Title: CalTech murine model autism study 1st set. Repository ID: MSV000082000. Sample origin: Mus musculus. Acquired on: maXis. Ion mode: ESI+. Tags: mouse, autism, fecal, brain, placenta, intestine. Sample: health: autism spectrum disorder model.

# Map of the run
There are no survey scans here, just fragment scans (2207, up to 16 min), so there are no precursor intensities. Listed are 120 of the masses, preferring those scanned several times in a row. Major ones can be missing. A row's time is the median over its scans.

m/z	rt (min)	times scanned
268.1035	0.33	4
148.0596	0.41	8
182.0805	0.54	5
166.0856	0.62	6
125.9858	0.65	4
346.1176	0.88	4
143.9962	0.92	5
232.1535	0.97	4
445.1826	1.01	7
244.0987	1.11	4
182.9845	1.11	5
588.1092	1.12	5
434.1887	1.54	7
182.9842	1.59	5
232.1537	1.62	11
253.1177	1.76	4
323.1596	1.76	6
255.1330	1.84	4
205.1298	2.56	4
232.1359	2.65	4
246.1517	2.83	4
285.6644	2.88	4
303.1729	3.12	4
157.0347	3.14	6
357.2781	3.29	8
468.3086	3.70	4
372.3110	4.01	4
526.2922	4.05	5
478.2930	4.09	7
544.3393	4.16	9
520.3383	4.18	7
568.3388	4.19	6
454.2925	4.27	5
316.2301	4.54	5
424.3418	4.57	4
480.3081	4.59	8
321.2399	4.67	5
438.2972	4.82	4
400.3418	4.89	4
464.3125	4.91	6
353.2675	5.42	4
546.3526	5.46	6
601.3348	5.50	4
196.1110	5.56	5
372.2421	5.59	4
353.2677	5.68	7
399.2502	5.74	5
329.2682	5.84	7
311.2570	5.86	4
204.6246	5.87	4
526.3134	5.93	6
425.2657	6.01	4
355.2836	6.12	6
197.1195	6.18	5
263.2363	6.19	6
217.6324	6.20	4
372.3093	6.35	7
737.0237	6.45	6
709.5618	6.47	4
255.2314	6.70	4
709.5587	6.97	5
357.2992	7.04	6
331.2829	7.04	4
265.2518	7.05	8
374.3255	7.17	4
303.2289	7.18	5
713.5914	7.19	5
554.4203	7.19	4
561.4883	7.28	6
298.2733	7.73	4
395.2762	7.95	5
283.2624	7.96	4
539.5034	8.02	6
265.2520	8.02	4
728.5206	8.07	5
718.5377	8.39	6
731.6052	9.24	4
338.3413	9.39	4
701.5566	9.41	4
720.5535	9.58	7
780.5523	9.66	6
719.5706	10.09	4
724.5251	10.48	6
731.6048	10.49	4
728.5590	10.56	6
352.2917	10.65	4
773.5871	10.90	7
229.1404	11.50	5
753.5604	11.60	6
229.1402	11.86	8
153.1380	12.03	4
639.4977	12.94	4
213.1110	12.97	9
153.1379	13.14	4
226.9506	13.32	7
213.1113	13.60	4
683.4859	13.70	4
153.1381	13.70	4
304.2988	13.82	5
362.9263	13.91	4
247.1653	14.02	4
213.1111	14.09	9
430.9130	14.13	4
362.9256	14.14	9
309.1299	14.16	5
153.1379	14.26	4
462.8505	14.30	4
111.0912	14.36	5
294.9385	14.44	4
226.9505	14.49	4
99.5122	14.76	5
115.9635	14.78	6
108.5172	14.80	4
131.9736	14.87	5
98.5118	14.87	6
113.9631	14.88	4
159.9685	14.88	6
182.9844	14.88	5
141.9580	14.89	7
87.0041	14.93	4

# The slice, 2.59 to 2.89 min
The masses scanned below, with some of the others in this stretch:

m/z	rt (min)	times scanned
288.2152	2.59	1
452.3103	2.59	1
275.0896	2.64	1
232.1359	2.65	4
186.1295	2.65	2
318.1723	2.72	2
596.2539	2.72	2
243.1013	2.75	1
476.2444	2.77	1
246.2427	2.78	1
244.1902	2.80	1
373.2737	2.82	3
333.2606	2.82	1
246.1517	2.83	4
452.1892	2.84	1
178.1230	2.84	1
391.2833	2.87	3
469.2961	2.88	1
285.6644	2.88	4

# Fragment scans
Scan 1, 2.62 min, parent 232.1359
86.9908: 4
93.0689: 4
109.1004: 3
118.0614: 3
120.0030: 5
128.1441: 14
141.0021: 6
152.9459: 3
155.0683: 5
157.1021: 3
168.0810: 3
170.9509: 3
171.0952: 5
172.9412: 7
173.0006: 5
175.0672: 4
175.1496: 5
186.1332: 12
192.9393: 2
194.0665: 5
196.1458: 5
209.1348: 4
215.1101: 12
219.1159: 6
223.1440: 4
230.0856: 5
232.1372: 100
Neutral losses: NH3 to 215.1101. By mass alone: 109.1004 C8H13+. Formula: undetermined. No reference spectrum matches.

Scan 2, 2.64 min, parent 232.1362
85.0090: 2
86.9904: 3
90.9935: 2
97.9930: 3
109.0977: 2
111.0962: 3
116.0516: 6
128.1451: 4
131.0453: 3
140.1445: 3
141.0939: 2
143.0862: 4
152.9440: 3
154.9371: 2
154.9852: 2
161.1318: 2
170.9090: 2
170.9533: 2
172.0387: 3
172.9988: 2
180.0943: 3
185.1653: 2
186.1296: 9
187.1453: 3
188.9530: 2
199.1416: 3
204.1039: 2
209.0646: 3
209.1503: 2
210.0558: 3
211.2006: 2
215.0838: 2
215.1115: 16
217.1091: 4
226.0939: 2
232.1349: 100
Best ion formula, uncertain: C11H22NO2S+. The call may need more than this one scan.

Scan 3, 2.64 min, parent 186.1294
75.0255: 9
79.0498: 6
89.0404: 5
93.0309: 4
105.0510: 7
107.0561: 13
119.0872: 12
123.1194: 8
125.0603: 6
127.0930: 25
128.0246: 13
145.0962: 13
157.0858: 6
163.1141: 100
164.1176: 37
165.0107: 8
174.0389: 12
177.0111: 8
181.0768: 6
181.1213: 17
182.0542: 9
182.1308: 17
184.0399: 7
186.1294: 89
Formula: undetermined. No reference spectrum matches.

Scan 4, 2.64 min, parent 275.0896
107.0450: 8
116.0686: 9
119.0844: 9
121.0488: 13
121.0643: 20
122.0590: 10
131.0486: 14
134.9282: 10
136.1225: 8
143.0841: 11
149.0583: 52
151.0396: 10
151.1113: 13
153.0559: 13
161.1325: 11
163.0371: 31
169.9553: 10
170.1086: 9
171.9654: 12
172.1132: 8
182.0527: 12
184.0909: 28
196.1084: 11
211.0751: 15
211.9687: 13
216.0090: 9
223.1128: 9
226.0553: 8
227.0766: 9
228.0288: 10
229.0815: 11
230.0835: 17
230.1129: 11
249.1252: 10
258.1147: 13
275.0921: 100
By mass alone: 119.0844 C9H11+. Formula: undetermined. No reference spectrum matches.

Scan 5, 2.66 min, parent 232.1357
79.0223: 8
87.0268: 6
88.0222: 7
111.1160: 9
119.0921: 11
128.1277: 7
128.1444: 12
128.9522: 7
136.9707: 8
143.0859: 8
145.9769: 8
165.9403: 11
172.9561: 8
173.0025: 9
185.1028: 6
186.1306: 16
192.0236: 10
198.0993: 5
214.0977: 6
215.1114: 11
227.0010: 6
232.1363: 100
Best ion formula, uncertain: C11H22NO2S+. The call may need more than this one scan.

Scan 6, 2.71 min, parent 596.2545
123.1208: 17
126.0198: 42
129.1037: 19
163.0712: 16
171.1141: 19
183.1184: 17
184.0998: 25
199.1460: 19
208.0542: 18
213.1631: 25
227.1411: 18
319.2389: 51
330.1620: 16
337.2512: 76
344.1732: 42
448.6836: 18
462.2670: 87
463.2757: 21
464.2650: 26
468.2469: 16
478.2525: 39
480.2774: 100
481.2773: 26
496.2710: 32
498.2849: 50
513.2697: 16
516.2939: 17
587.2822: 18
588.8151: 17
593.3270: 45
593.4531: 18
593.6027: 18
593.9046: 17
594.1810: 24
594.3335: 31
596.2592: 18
[M+H]+ of C26H45NO10S2; a weak lead is 3-Sulfocholyltaurine, CC(CCC(=O)NCCS(=O)(=O)O)C1CCC2C3C(O)CC4CC(OS(=O)(=O)O)CCC4(C)C3CC(O)C12C or something close to it. Class: Steroids and steroid derivatives.
Ranked candidates for C26H45NO10S2 [M+H]+:
- 0.21 3-Sulfocholyltaurine, CC(CCC(=O)NCCS(=O)(=O)O)C1CCC2C3C(O)CC4CC(OS(=O)(=O)O)CCC4(C)C3CC(O)C12C
- 0.09 CC(CCC(=O)NCCS(=O)(=O)O)C1CCC2C3C(OS(=O)(=O)O)CC4CC(O)CCC4(C)C3CC(O)C12C
- 0.70 none of these
Peaks:
- 183.1184 C11H19S+
- 199.1460 C15H19+
- 208.0542 C11H12O2S+•
- 213.1631 C16H21+
- 227.1411 C16H19O+
- 319.2389 C24H31+
- 337.2512 C24H33O+
- 344.1732 C13H30NO7S+
- 478.2525 C26H38O8+•
- 481.2773 C26H41O8+
- 498.2849 C26H44NO6S+
- 516.2939 C26H46NO7S+
- 596.2592 C26H46NO10S2+ precursor

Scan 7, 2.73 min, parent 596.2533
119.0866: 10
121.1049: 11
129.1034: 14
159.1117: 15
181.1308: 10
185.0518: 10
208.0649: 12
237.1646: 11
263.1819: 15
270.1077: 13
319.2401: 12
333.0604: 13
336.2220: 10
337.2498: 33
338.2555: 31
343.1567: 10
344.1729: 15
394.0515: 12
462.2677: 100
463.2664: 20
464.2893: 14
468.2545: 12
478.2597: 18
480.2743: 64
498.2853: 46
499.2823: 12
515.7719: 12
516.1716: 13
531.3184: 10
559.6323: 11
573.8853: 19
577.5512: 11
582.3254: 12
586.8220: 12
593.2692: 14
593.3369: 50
Best ion formula, uncertain: C26H46NO10S2+. Class: Steroids and steroid derivatives.
Ranked candidates for C26H45NO10S2 [M+H]+:
- 0.21 3-Sulfocholyltaurine, CC(CCC(=O)NCCS(=O)(=O)O)C1CCC2C3C(O)CC4CC(OS(=O)(=O)O)CCC4(C)C3CC(O)C12C
- 0.06 CC(CCC(=O)NCCS(=O)(=O)O)C1CCC2C3C(OS(=O)(=O)O)CC4CC(O)CCC4(C)C3CC(O)C12C
- 0.04 CC(CCC(=O)NCCS(=O)(=O)O)C1CCC2C3C(OS(=O)(=O)O)C(O)C4CC(O)CCC4(C)C3CCC12C
- 0.69 none of these
Peaks:
- 237.1646 C15H25S+
- 263.1819 C17H27S+
- 319.2401 C24H31+
- 333.0604 C13H17O8S+
- 337.2498 C24H33O+
- 344.1729 C13H30NO7S+
- 478.2597 C22H40NO10+
- 498.2853 C26H44NO6S+
- 516.1716 C23H34NO8S2+

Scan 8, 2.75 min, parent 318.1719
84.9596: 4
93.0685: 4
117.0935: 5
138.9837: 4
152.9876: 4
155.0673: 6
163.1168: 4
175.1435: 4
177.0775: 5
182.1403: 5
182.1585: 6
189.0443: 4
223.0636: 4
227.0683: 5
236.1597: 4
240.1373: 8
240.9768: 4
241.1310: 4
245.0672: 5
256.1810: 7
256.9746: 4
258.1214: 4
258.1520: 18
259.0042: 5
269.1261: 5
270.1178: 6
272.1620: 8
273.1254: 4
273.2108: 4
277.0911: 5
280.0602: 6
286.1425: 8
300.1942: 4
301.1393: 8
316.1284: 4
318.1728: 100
Neutral losses: C2H4O2 to 258.1520. Formula: undetermined. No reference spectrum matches.

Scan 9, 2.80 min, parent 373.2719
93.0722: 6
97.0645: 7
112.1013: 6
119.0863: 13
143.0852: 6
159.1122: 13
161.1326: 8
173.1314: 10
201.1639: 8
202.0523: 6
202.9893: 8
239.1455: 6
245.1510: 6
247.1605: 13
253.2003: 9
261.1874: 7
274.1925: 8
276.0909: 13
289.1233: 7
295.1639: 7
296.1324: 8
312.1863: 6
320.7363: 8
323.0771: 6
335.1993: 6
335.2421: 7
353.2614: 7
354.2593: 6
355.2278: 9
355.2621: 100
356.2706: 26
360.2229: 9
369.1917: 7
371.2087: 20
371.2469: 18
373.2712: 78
Composition C24H37O3+; not identified further. Class: Steroids and steroid derivatives.
Peaks:
- 97.0645 C6H9O+
- 143.0852 C11H11+
- 161.1326 C12H17+
- 173.1314 C13H17+
- 201.1639 C15H21+
- 245.1510 C16H21O2+
- 355.2621 C24H35O2+
- 356.2706 C24H36O2+•
- 373.2712 C24H37O3+ precursor

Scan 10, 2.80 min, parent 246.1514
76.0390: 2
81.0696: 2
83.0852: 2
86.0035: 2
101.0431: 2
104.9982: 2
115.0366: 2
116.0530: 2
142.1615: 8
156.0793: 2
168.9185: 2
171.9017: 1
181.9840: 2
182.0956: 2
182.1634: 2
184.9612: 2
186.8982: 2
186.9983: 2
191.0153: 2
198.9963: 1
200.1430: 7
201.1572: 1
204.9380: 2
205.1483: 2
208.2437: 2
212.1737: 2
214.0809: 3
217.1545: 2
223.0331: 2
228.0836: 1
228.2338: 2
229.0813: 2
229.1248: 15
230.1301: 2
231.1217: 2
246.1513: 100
Best ion formula, uncertain: C12H24NO2S+.

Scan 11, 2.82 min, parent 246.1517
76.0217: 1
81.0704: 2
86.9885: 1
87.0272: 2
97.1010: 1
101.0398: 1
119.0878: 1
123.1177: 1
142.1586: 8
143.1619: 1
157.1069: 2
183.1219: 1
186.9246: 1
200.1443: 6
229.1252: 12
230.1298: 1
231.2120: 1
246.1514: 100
Neutral losses: NH3 to 229.1252. By mass alone: 142.1586 C9H20N+, 97.1010 C7H13+, 81.0704 C6H9+. Formula: undetermined. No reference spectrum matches.

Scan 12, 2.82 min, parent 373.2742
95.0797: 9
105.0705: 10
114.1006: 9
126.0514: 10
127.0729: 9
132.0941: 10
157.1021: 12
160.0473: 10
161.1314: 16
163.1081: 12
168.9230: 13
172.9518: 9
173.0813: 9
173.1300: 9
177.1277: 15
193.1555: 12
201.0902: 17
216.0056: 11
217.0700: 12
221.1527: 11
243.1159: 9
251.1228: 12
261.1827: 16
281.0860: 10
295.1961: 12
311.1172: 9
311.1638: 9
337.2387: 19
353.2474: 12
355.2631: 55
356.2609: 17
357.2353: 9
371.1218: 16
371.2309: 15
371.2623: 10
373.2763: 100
Neutral losses: H2O to 355.2631. By mass alone: 161.1314 C12H17+, 105.0705 C8H9+. Formula: undetermined. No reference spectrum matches.

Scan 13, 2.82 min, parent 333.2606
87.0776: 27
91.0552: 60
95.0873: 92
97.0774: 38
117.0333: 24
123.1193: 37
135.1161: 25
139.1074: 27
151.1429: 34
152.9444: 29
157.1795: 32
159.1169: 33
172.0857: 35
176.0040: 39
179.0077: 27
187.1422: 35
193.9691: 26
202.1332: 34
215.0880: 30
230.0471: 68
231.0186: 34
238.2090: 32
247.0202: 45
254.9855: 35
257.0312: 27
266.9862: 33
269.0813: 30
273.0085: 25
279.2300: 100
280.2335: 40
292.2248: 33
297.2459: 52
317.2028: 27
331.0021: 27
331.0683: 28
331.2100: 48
Neutral losses: 3 H2O to 279.2300. By mass alone: 159.1169 C12H15+, 135.1161 C10H15+. Formula: undetermined. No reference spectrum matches.

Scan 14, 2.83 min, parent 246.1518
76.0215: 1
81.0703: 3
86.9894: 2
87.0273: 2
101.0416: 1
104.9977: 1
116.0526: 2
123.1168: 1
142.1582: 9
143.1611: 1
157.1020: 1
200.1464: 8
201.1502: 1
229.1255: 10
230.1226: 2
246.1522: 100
[M+H]+ of C12H23NO2S; a weak lead is 2-octyl-1,3-thiazolidine-4-carboxylic acid, CCCCCCCCC1NC(C(=O)O)CS1 or something close to it. Class: Carboxylic acids and derivatives.
Ranked candidates for C12H23NO2S [M+H]+:
- 0.41 2-octyl-1,3-thiazolidine-4-carboxylic acid, CCCCCCCCC1NC(C(=O)O)CS1
- 0.59 none of these
Peaks:
- 76.0215 C2H6NS+
- 81.0703 C6H9+
- 86.9894 C3H3OS+
- 101.0416 C5H9S+
- 116.0526 C5H10NS+
- 123.1168 C9H15+
- 142.1582 C9H20N+
- 200.1464 C11H22NS+
- 229.1255 C12H21O2S+
- 246.1522 C12H24NO2S+ precursor

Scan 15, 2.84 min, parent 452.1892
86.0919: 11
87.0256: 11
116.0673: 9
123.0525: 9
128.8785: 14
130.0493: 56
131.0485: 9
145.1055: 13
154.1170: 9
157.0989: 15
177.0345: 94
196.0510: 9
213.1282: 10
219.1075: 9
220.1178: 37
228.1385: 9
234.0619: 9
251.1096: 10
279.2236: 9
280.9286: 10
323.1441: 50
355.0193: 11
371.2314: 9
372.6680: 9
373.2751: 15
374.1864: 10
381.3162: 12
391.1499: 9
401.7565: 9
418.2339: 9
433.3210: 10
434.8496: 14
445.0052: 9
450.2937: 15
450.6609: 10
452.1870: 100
Neutral losses: C5H7NO3 to 323.1441. By mass alone: 130.0493 C5H8NO3+. Formula: undetermined. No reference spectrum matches.

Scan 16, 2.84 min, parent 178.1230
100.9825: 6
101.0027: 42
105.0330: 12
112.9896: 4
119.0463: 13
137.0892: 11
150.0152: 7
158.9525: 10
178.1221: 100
Best ion formula, uncertain: C11H16NO+. This scan alone may not settle the call.

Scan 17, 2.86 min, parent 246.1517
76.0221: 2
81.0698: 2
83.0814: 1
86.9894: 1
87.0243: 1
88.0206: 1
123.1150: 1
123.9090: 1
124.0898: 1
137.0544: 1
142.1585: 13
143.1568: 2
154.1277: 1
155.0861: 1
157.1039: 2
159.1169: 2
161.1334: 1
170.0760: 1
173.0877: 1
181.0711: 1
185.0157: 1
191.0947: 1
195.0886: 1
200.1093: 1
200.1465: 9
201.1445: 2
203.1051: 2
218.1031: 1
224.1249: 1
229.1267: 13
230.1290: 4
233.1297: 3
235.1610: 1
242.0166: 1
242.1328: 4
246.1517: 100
Neutral losses: CH2O2 to 200.1465. By mass alone: 142.1585 C9H20N+, 81.0698 C6H9+. Formula: undetermined. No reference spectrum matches.

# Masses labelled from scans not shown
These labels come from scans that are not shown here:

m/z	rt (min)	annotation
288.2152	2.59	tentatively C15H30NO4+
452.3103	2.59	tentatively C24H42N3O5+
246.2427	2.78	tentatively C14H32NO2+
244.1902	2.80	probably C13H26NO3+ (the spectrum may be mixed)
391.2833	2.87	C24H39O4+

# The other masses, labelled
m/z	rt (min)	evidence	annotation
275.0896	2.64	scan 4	no label
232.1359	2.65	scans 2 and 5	tentatively C11H22NO2S+
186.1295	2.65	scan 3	no label
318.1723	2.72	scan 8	no label
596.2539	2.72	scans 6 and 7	tentatively 3-Sulfocholyltaurine or an isomer, C26H45NO10S2 [M+H]+
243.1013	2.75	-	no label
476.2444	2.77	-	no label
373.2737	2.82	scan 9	C24H37O3+
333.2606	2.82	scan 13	no label
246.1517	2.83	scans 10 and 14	tentatively 2-octyl-1,3-thiazolidine-4-carboxylic acid or an isomer, C12H23NO2S [M+H]+
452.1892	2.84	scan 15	no label
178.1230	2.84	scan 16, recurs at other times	tentatively C11H16NO+ (perhaps background, or a peak's tail)
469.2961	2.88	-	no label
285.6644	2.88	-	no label